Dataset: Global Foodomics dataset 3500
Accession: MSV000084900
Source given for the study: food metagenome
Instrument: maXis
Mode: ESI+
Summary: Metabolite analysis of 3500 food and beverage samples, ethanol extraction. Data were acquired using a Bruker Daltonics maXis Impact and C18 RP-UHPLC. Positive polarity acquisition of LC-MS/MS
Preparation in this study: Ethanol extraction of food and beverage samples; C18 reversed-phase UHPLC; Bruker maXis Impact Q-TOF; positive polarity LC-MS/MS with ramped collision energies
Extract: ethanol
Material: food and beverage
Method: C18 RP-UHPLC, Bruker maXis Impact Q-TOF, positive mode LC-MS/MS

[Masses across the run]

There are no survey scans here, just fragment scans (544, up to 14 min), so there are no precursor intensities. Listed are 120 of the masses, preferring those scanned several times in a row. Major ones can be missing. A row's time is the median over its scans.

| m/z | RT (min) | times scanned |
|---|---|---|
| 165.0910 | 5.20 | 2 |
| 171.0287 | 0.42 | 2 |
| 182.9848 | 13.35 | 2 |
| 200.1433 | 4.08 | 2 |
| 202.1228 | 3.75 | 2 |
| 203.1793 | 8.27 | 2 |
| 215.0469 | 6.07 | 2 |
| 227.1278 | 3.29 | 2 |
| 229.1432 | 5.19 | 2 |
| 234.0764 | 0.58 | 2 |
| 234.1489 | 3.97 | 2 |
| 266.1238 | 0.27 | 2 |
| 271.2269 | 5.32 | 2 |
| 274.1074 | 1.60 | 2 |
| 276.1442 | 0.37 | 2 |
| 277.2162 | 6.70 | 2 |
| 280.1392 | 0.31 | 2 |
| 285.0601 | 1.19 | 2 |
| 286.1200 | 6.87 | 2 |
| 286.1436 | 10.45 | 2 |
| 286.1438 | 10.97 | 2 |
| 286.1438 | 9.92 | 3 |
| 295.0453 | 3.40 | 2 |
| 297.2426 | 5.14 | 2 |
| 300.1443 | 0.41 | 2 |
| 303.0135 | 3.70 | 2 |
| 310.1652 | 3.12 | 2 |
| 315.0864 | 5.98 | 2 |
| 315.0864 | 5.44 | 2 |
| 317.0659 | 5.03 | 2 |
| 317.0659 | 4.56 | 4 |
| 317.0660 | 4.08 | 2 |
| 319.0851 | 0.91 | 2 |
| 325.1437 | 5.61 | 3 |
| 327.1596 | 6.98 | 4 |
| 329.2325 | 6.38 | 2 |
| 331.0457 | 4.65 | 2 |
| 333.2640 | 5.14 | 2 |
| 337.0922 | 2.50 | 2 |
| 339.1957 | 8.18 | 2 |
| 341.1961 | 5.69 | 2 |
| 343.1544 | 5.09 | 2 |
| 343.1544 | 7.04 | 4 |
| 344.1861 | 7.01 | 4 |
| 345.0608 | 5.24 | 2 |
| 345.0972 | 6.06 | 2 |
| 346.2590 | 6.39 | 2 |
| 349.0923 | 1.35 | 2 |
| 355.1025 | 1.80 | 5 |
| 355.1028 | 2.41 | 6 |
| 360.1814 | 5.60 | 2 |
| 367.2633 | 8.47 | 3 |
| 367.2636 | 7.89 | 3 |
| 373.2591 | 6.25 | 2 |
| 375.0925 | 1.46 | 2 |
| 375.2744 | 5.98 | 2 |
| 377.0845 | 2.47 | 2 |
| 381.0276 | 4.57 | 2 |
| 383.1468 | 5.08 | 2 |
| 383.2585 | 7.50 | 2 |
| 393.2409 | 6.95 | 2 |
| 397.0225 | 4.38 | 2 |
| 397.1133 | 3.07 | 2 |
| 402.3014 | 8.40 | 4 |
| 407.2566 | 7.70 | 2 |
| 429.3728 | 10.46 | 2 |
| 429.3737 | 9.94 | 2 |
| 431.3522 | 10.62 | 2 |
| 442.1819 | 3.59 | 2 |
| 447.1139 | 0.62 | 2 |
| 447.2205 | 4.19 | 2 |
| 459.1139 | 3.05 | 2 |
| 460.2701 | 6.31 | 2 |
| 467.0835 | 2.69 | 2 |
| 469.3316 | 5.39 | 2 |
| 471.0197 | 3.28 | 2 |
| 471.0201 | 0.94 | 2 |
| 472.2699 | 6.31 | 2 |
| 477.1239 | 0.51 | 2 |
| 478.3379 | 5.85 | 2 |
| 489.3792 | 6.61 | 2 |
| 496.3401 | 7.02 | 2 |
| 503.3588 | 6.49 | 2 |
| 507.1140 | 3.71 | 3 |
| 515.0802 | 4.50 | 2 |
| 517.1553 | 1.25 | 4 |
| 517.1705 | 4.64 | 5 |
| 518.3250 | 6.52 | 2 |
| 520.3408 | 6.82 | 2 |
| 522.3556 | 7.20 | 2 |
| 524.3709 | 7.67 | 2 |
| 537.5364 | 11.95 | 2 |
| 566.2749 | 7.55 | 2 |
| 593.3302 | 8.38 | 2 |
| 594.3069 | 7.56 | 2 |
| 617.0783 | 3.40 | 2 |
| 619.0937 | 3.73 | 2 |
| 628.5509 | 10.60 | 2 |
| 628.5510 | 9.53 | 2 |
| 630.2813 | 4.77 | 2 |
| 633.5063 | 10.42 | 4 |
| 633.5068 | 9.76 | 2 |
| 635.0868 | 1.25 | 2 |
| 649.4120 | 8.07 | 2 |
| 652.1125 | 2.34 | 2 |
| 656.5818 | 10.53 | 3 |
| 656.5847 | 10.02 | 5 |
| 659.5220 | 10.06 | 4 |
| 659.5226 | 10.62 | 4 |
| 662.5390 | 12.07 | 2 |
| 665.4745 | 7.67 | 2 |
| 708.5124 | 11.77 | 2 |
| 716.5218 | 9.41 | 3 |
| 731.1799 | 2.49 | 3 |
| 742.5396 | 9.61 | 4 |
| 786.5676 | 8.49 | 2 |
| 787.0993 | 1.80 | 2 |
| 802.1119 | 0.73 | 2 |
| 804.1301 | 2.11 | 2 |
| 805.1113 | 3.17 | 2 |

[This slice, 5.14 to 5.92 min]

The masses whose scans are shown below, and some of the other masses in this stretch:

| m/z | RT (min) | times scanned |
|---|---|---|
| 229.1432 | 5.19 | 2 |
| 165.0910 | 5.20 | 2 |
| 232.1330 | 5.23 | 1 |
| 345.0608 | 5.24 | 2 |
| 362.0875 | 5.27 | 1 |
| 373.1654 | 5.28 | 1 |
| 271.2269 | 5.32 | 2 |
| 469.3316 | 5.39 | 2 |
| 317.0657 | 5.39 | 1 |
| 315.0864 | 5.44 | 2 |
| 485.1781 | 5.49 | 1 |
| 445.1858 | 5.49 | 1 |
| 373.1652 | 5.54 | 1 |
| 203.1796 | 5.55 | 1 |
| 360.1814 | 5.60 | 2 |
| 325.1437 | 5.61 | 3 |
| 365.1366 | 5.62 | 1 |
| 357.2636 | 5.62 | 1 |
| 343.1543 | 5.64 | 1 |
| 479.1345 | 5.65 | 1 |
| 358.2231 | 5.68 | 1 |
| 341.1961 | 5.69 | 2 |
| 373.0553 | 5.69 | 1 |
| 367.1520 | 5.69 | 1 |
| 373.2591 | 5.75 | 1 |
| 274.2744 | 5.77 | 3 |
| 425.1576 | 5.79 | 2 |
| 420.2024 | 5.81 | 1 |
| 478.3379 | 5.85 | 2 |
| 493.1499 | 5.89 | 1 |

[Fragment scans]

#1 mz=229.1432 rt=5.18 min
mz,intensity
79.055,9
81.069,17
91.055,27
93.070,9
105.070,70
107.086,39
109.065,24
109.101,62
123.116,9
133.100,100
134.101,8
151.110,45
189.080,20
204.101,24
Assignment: Likely formula C12H20O4 ([M+H]+, ion C12H21O4+). Estimated probability 0.81.
Assigned peaks:
  m/z 81.069 C6H9+
  m/z 91.055 C7H7+
  m/z 93.070 C7H9+
  m/z 105.070 C8H9+
  m/z 107.086 C8H11+
  m/z 109.065 C7H9O+
  m/z 109.101 C8H13+
  m/z 123.116 C9H15+
  m/z 133.100 C10H13+

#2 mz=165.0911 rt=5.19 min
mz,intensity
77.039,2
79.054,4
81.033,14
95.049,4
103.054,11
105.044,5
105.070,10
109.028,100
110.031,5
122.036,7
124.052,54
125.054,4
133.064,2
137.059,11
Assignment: Ion formula C10H13O2+; adduct and structure open. Estimated probability 1.00. Likely class: Phenols.
Assigned peaks:
  m/z 79.054 C6H7+ loss of C4H6O2
  m/z 81.033 C5H5O+ loss of C5H8O
  m/z 103.054 C8H7+ loss of C2H6O2
  m/z 105.070 C8H9+ loss of C2H4O2
  m/z 109.028 C6H5O2+ loss of C4H8
  m/z 124.052 C7H8O2+•
  m/z 137.059 C8H9O2+ loss of C2H4

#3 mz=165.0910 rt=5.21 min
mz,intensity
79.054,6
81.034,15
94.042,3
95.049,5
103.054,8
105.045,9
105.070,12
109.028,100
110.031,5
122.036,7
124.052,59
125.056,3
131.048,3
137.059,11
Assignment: Ion formula C10H13O2+; adduct and structure open. Estimated probability 1.00. Likely class: Phenols.
Assigned peaks:
  m/z 79.054 C6H7+ loss of C4H6O2
  m/z 81.034 C5H5O+ loss of C5H8O
  m/z 95.049 C6H7O+ loss of C4H6O
  m/z 103.054 C8H7+ loss of C2H6O2
  m/z 105.070 C8H9+ loss of C2H4O2
  m/z 109.028 C6H5O2+ loss of C4H8
  m/z 124.052 C7H8O2+•
  m/z 137.059 C8H9O2+ loss of C2H4

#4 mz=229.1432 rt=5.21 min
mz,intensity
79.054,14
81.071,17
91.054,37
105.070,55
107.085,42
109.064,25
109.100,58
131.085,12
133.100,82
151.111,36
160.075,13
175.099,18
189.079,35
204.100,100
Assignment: Ion formula C12H21O4+; adduct and structure open.

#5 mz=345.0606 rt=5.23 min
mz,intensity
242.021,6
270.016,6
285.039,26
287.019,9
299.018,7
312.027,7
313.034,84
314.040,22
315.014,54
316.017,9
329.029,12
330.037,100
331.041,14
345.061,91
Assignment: Ion formula C17H13O8+; adduct and structure open. Estimated probability 1.00. Likely class: Tannins.
Assigned peaks:
  m/z 285.039 C15H9O6+ loss of C2H4O2
  m/z 313.034 C16H9O7+ loss of CH4O
  m/z 329.029 C16H9O8+ loss of CH4
  m/z 330.037 C16H10O8+•
  m/z 345.061 C17H13O8+ (precursor)

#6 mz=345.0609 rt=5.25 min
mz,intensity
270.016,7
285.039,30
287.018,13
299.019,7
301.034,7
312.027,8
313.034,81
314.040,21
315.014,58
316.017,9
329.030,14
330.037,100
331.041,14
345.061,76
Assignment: Ion formula C17H13O8+; adduct and structure open. Estimated probability 1.00. Likely class: Tannins.
Assigned peaks:
  m/z 285.039 C15H9O6+ loss of C2H4O2
  m/z 301.034 C15H9O7+ loss of C2H4O
  m/z 313.034 C16H9O7+ loss of CH4O
  m/z 329.030 C16H9O8+ loss of CH4
  m/z 330.037 C16H10O8+•
  m/z 345.061 C17H13O8+ (precursor)

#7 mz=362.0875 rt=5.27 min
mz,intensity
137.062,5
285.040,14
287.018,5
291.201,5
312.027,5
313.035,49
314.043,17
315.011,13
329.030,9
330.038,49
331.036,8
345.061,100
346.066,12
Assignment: Ion formula probably C17H16NO8+. This ion alone may not settle the call. Estimated probability 0.89.
Assigned peaks:
  m/z 285.040 C15H9O6+ loss of C2H7NO2
  m/z 313.035 C16H9O7+
  m/z 314.043 C16H10O7+•
  m/z 330.038 C16H10O8+•
  m/z 345.061 C17H13O8+ loss of NH3

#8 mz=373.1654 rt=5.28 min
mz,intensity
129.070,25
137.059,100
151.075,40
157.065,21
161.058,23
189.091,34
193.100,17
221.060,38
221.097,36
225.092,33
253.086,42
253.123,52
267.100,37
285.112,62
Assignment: Likely formula C21H24O6 ([M+H]+, ion C21H25O6+). Estimated probability 0.91.
Assigned peaks:
  m/z 129.070 C10H9+
  m/z 137.059 C8H9O2+
  m/z 151.075 C9H11O2+
  m/z 157.065 C11H9O+
  m/z 189.091 C12H13O2+
  m/z 253.086 C16H13O3+
  m/z 267.100 C17H15O3+
  m/z 285.112 C17H17O4+ loss of C4H8O2

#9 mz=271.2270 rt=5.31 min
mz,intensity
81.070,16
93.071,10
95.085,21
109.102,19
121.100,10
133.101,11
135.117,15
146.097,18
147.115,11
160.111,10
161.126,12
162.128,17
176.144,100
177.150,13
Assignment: Ion formula C16H31O3+; adduct and structure open. This ion alone may not settle the call. Much of the strong signal is not assigned to this ion.

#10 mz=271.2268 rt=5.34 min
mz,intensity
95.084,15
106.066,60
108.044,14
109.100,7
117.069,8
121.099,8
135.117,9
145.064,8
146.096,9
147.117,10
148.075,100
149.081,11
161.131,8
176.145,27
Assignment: Ion formula C16H31O3+; adduct and structure open. A better scan would help confirm this. Much of the strong signal is not assigned to this ion.

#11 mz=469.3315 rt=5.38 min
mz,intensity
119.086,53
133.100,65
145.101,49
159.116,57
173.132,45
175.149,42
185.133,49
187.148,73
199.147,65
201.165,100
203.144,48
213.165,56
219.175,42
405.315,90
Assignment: Ion formula C30H45O4+; adduct and structure open. Estimated probability 1.00. Likely class: Prenol lipids.
Assigned peaks:
  m/z 119.086 C9H11+
  m/z 133.100 C10H13+
  m/z 145.101 C11H13+
  m/z 159.116 C12H15+
  m/z 173.132 C13H17+
  m/z 175.149 C13H19+
  m/z 185.133 C14H17+
  m/z 187.148 C14H19+
  m/z 199.147 C15H19+
  m/z 201.165 C15H21+
  m/z 213.165 C16H21+
  m/z 219.175 C15H23O+
  m/z 405.315 C29H41O+ loss of CH2O2 + H2O

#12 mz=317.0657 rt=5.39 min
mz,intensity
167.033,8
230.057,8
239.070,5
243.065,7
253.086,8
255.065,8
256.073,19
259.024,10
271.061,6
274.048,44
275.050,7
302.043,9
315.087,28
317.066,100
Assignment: Ion formula C16H13O7+; adduct and structure open. Estimated probability 1.00.
Assigned peaks:
  m/z 167.033 C8H7O4+
  m/z 230.057 C13H10O4+•
  m/z 239.070 C15H11O3+ loss of CH2O4
  m/z 243.065 C14H11O4+ loss of C2H2O3
  m/z 255.065 C15H11O4+ loss of CH2O3
  m/z 256.073 C15H12O4+•
  m/z 259.024 C13H7O6+ loss of C3H6O
  m/z 271.061 C15H11O5+ loss of CH2O2
  m/z 274.048 C14H10O6+•
  m/z 302.043 C15H10O7+•
  m/z 317.066 C16H13O7+ (precursor)

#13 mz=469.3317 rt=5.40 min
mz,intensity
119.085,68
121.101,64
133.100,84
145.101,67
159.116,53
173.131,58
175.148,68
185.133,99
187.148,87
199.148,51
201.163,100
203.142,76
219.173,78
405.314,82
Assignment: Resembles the [M+H]+ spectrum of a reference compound (C=C(C)C1CCC2(C(=O)O)CCC3(C)C(CCC4C5(C)CCC(=O)C(C)(C)C5C(O)CC43C)C12, m/z 471.3469); the precursor differs by -H2. So [M+H]+ of C30H44O4. Suggests two fewer hydrogens (one more ring or double bond). The link is tentative.
Assigned peaks:
  m/z 119.085 C9H11+
  m/z 121.101 C9H13+
  m/z 133.100 C10H13+
  m/z 145.101 C11H13+
  m/z 159.116 C12H15+
  m/z 175.148 C13H19+
  m/z 185.133 C14H17+
  m/z 187.148 C14H19+
  m/z 199.148 C15H19+
  m/z 201.163 C15H21+
  m/z 203.142 C14H19O+
  m/z 219.173 C15H23O+
  m/z 405.314 C29H41O+ loss of CH2O2 + H2O

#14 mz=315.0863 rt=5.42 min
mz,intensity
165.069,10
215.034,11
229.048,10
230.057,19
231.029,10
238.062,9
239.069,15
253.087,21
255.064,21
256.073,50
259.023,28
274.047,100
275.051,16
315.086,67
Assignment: Likely formula C17H14O6 ([M+H]+, ion C17H15O6+). Estimated probability 0.92.
Candidates for C17H14O6 [M+H]+, with the chance of each:
  COc1cc2ccc3cc(O)cc(C(=O)O)c3c2c(O)c1OC 0.08
  C=CCOc1ccc2c(c1)oc(=O)c1c(C)c(C(=O)OC)oc12 0.06
  COc1ccc2c(c1)c(=O)oc1c(C)c(OCC(=O)O)ccc12 0.04
  none of these 0.82
Assigned peaks:
  m/z 165.069 C13H9+
  m/z 215.034 C12H7O4+
  m/z 230.057 C13H10O4+•
  m/z 231.029 C12H7O5+ loss of C5H8O
  m/z 239.069 C15H11O3+ loss of C2H4O3
  m/z 253.087 C16H13O3+ loss of CH2O3
  m/z 255.064 C15H11O4+ loss of C2H4O2
  m/z 256.073 C15H12O4+•
  m/z 259.023 C13H7O6+ loss of C4H8
  m/z 274.047 C14H10O6+•
  m/z 315.086 C17H15O6+ (precursor)

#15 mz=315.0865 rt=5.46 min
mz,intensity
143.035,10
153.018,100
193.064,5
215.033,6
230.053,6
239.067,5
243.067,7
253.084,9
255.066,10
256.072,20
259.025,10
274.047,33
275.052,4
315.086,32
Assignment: Likely formula C17H14O6 ([M+H]+, ion C17H15O6+). Estimated probability 0.71.
Assigned peaks:
  m/z 143.035 C6H7O4+
  m/z 153.018 C7H5O4+
  m/z 193.064 C14H9O+
  m/z 255.066 C15H11O4+ loss of C2H4O2
  m/z 274.047 C14H10O6+•
  m/z 315.086 C17H15O6+ (precursor)

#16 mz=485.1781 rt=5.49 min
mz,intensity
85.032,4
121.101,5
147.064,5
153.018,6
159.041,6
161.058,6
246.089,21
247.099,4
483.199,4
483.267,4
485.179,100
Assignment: Ion formula probably C24H30NaO9+. Estimated probability 0.50.
Assigned peaks:
  m/z 121.101 C9H13+
  m/z 153.018 C7H5O4+
  m/z 159.041 C8H8NaO2+
  m/z 161.058 C8H10NaO2+
  m/z 246.089 C14H14O4+•
  m/z 485.179 C24H30NaO9+ (precursor)

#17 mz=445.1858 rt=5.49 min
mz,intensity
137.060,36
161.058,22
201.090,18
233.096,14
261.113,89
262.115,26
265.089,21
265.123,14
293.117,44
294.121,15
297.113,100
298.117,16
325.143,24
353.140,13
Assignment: [M+H]+ of C24H28O8, probably COc1cc(C2Oc3c(OC)cc(CCCOC(C)=O)cc3C2COC(C)=O)ccc1O. Estimated probability 0.70.
Candidates for C24H28O8 [M+H]+, with the chance of each:
  COc1cc(C2Oc3c(OC)cc(CCCOC(C)=O)cc3C2COC(C)=O)ccc1O 0.70
  COc1cc(O)cc(C2Oc3c(OC)cc(CCCOC(C)=O)cc3C2COC(C)=O)c1 0.07
  none of these 0.23
Assigned peaks:
  m/z 137.060 C8H9O2+
  m/z 201.090 C13H13O2+
  m/z 233.096 C17H13O+
  m/z 261.113 C15H17O4+
  m/z 293.117 C19H17O3+
  m/z 297.113 C18H17O4+
  m/z 325.143 C20H21O4+

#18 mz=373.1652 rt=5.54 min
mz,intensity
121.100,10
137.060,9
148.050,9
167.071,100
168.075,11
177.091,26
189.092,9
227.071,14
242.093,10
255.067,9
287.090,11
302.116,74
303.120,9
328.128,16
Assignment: Ion formula probably C21H25O6+. Estimated probability 0.88.
Assigned peaks:
  m/z 121.100 C9H13+
  m/z 137.060 C8H9O2+
  m/z 167.071 C9H11O3+
  m/z 177.091 C11H13O2+
  m/z 189.092 C12H13O2+
  m/z 227.071 C14H11O3+
  m/z 242.093 C15H14O3+•
  m/z 302.116 C17H18O5+•

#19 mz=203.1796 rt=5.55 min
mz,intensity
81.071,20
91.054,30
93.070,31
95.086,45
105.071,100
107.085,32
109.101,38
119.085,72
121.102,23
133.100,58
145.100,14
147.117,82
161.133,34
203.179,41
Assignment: Ion formula C15H23+; adduct and structure open. Estimated probability 1.00.
Assigned peaks:
  m/z 91.054 C7H7+
  m/z 93.070 C7H9+
  m/z 95.086 C7H11+
  m/z 105.071 C8H9+ loss of C7H14
  m/z 107.085 C8H11+ loss of C7H12
  m/z 109.101 C8H13+ loss of C7H10
  m/z 119.085 C9H11+ loss of C6H12
  m/z 121.102 C9H13+ loss of C6H10
  m/z 133.100 C10H13+ loss of C5H10
  m/z 145.100 C11H13+ loss of C4H10
  m/z 147.117 C11H15+ loss of C4H8
  m/z 161.133 C12H17+ loss of C3H6
  m/z 203.179 C15H23+ (precursor)

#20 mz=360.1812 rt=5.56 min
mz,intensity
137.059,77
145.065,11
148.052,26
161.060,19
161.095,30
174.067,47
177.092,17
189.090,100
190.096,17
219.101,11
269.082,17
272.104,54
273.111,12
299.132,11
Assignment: Ion formula probably C20H26NO5+. Estimated probability 0.77.
Assigned peaks:
  m/z 137.059 C8H9O2+
  m/z 145.065 C10H9O+
  m/z 148.052 C9H8O2+•
  m/z 161.060 C10H9O2+
  m/z 161.095 C11H13O+
  m/z 174.067 C11H10O2+•
  m/z 177.092 C11H13O2+
  m/z 189.090 C12H13O2+
  m/z 219.101 C13H15O3+
  m/z 272.104 C16H16O4+•

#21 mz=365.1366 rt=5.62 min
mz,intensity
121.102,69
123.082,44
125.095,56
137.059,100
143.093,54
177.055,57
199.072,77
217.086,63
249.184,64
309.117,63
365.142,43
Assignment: Ion formula C20H22NaO5+; adduct and structure open. This ion alone may not settle the call.

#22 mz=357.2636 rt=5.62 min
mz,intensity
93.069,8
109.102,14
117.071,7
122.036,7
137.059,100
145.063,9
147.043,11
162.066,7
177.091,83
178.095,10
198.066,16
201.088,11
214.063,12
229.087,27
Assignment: Ion formula probably C20H37O5+. Estimated probability 0.81.
Assigned peaks:
  m/z 93.069 C7H9+
  m/z 109.102 C8H13+
  m/z 137.059 C8H9O2+
  m/z 177.091 C11H13O2+

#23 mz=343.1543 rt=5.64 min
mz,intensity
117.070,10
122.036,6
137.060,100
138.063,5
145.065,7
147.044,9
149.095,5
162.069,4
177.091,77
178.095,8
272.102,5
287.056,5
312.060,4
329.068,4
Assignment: Likely formula C20H22O5 ([M+H]+, ion C20H23O5+). Estimated probability 0.85.
Candidates for C20H22O5 [M+H]+, with the chance of each:
  Tetrahydrodemethoxydiferuloylmethane, COc1cc(CCC(=O)CC(=O)CCc2ccc(O)cc2)ccc1O 0.12
  none of these 0.88
Assigned peaks:
  m/z 117.070 C9H9+
  m/z 137.060 C8H9O2+
  m/z 145.065 C10H9O+
  m/z 147.044 C9H7O2+
  m/z 149.095 C10H13O+
  m/z 177.091 C11H13O2+

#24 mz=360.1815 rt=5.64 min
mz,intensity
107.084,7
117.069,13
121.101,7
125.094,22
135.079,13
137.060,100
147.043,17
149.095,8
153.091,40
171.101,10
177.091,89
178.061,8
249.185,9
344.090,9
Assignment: Elutes with scan 23, and the two masses fit one molecule, C20H22O5, as [M+H]+ there and [M+NH4]+ here. The ion is then C20H26NO5+.
Assigned peaks:
  m/z 117.069 C9H9+
  m/z 121.101 C9H13+
  m/z 135.079 C9H11O+
  m/z 137.060 C8H9O2+
  m/z 153.091 C9H13O2+
  m/z 171.101 C9H15O3+
  m/z 177.091 C11H13O2+

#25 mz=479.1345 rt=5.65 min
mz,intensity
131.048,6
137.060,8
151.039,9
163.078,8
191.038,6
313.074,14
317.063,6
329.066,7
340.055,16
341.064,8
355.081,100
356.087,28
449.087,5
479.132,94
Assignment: Ion formula probably C26H23O9+. Estimated probability 0.72.
Assigned peaks:
  m/z 137.060 C8H9O2+
  m/z 151.039 C8H7O3+
  m/z 329.066 C17H13O7+
  m/z 341.064 C18H13O7+
  m/z 355.081 C19H15O7+
  m/z 449.087 C24H17O9+ loss of C2H6
  m/z 479.132 C26H23O9+ (precursor)

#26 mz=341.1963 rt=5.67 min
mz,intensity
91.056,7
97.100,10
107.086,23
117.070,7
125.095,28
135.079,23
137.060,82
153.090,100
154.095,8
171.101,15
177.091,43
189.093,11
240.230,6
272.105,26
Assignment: Ion formula probably C18H29O6+. Estimated probability 0.85.
Assigned peaks:
  m/z 97.100 C7H13+
  m/z 107.086 C8H11+
  m/z 117.070 C9H9+
  m/z 137.060 C8H9O2+
  m/z 153.090 C9H13O2+
  m/z 171.101 C9H15O3+
  m/z 177.091 C11H13O2+

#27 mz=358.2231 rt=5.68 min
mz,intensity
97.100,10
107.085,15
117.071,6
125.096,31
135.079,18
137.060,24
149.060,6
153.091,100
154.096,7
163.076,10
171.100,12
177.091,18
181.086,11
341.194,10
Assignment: Ion formula probably C18H32NO6+. This ion alone may not settle the call. Estimated probability 0.73.
Assigned peaks:
  m/z 107.085 C8H11+
  m/z 117.071 C9H9+
  m/z 125.096 C8H13O+
  m/z 135.079 C9H11O+
  m/z 137.060 C8H9O2+
  m/z 149.060 C9H9O2+
  m/z 153.091 C9H13O2+
  m/z 163.076 C10H11O2+
  m/z 177.091 C11H13O2+
  m/z 181.086 C10H13O3+
  m/z 341.194 C18H29O6+ loss of NH3

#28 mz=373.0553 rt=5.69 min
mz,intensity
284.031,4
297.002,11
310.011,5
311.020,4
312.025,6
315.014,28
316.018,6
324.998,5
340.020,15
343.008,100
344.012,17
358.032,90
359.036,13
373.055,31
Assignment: Likely formula C18H12O9 ([M+H]+, ion C18H13O9+). Estimated probability 0.97.
Candidates for C18H12O9 [M+H]+, with the chance of each:
  COc1c(OC)c2oc(=O)c3cc4c(c5oc(=O)c(c1OC)c2c53)OCO4 0.19
  COc1cc2c(=O)oc3c4c(c(OC)c5c(=O)oc(c1OC)c2c35)OCO4 (in silico) 0.05
  none of these 0.76
Assigned peaks:
  m/z 358.032 C17H10O9+•
  m/z 373.055 C18H13O9+ (precursor)

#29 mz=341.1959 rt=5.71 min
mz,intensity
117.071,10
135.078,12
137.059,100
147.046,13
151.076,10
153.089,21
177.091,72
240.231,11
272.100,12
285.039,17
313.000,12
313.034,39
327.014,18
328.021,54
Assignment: Likely formula C18H28O6 ([M+H]+, ion C18H29O6+).

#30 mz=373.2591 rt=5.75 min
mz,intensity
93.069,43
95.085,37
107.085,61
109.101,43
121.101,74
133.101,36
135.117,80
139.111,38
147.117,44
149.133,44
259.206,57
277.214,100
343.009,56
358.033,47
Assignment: Likely formula C20H36O6 ([M+H]+, ion C20H37O6+). Estimated probability 0.93.
Assigned peaks:
  m/z 93.069 C7H9+
  m/z 95.085 C7H11+
  m/z 107.085 C8H11+
  m/z 109.101 C8H13+
  m/z 121.101 C9H13+
  m/z 133.101 C10H13+
  m/z 135.117 C10H15+
  m/z 139.111 C9H15O+
  m/z 147.117 C11H15+
  m/z 259.206 C18H27O+

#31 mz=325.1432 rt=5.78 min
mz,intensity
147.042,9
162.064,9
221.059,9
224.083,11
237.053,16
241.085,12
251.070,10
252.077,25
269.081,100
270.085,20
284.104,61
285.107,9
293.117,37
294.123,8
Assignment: Ion formula C20H21O4+; adduct and structure open. Estimated probability 0.96.
Assigned peaks:
  m/z 221.059 C15H9O2+
  m/z 224.083 C15H12O2+•
  m/z 251.070 C16H11O3+ loss of C4H10O
  m/z 252.077 C16H12O3+•
  m/z 269.081 C16H13O4+ loss of C4H8
  m/z 284.104 C17H16O4+•
  m/z 293.117 C19H17O3+ loss of CH4O

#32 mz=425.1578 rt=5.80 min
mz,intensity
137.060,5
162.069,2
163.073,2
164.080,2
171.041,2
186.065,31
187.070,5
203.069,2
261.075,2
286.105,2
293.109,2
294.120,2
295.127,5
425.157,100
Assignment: Likely formula C22H26O7 ([M+Na]+, ion C22H26NaO7+). Estimated probability 0.89.
Assigned peaks:
  m/z 137.060 C8H9O2+
  m/z 163.073 C8H12NaO2+
  m/z 171.041 C9H8NaO2+
  m/z 186.065 C10H11NaO2+•
  m/z 203.069 C12H11O3+
  m/z 261.075 C14H13O5+
  m/z 425.157 C22H26NaO7+ (precursor)

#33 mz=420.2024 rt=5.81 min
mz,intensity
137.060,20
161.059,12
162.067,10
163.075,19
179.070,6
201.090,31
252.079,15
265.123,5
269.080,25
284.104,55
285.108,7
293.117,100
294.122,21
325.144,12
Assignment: Comes out with scan 32, and together they fit one molecule, C22H26O7, as [M+Na]+ there and [M+NH4]+ here. That would make the ion C22H30NO7+.
Candidates for C22H26O7 [M+NH4]+, with the chance of each:
  COc1cc(C2Oc3c(OC)cc(CCCOC(C)=O)cc3C2CO)ccc1O 0.21
  COc1cc(C2Oc3cc(CCCOC(C)=O)cc(OC)c3C2CO)ccc1O 0.05
  none of these 0.74
Assigned peaks:
  m/z 137.060 C8H9O2+
  m/z 161.059 C10H9O2+
  m/z 162.067 C10H10O2+•
  m/z 163.075 C10H11O2+
  m/z 179.070 C10H11O3+
  m/z 201.090 C13H13O2+
  m/z 284.104 C17H16O4+•
  m/z 293.117 C19H17O3+
  m/z 325.144 C20H21O4+

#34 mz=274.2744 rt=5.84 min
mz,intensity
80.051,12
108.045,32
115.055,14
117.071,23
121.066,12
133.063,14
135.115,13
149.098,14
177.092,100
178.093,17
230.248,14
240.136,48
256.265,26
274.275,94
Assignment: Ion formula probably C16H36NO2+.

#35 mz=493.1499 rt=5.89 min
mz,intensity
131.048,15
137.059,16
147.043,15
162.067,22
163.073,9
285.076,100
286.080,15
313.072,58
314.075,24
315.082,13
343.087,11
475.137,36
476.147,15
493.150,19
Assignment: Neutral losses: H2O to 475.137. Formula: undetermined. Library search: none.

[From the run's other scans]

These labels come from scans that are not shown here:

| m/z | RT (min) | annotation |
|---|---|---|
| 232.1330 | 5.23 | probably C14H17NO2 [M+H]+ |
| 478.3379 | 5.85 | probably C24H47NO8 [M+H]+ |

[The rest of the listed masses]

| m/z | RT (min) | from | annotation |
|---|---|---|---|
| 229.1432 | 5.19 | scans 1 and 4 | probably C12H20O4 [M+H]+ |
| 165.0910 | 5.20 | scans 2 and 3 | C10H13O2+ |
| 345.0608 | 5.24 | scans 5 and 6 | C17H13O8+ |
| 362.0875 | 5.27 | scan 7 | tentatively C17H16NO8+ |
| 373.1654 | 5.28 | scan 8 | probably C21H24O6 [M+H]+ |
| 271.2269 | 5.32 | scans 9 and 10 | probably C16H31O3+ (the spectrum may be mixed) |
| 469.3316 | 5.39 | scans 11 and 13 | probably C30H44O4 [M+H]+ |
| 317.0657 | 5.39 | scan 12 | C16H13O7+ |
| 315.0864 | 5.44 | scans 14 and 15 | probably C17H14O6 [M+H]+ |
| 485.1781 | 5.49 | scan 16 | tentatively C24H30NaO9+ |
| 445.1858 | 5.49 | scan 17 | likely COc1cc(C2Oc3c(OC)cc(CCCOC(C)=O)cc3C2COC(C)=O)ccc1O, C24H28O8 [M+H]+ |
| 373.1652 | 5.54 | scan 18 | tentatively C21H25O6+ |
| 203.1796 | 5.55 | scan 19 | C15H23+ |
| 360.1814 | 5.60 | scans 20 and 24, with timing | probably [M+NH4]+ of the molecule that gives 343.1543 (C20H22O5) |
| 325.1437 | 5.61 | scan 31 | C20H21O4+ |
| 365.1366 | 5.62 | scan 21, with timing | probably [M+Na]+ of the molecule that gives 343.1543 (C20H22O5) |
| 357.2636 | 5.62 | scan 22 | tentatively C20H37O5+ |
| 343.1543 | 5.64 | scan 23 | probably C20H22O5 [M+H]+ |
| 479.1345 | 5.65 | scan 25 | tentatively C26H23O9+ |
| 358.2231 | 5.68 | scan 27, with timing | probably [M+NH4]+ of the molecule that gives 341.1961 (C18H28O6) |
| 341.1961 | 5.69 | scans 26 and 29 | probably C18H28O6 [M+H]+ |
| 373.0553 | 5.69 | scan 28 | probably C18H12O9 [M+H]+ |
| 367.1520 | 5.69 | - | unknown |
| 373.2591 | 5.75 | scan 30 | probably C20H36O6 [M+H]+ |
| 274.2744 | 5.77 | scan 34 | tentatively C16H36NO2+ |
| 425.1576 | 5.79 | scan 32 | probably C22H26O7 [M+Na]+ |
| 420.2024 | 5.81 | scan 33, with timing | probably [M+NH4]+ of the molecule that gives 425.1576 (C22H26O7) |
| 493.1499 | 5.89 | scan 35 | unknown |

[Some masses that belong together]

- At 5.64 min, 3 masses probably come from one molecule, C20H22O5: 343.1543 [M+H]+, 365.1366 [M+Na]+ and 360.1814 [M+NH4]+.
- At 5.69 min, 2 masses probably come from one molecule, C18H28O6: 341.1961 [M+H]+ and 358.2231 [M+NH4]+.
- At 5.79 min, 2 masses probably come from one molecule, C22H26O7: 425.1576 [M+Na]+ and 420.2024 [M+NH4]+.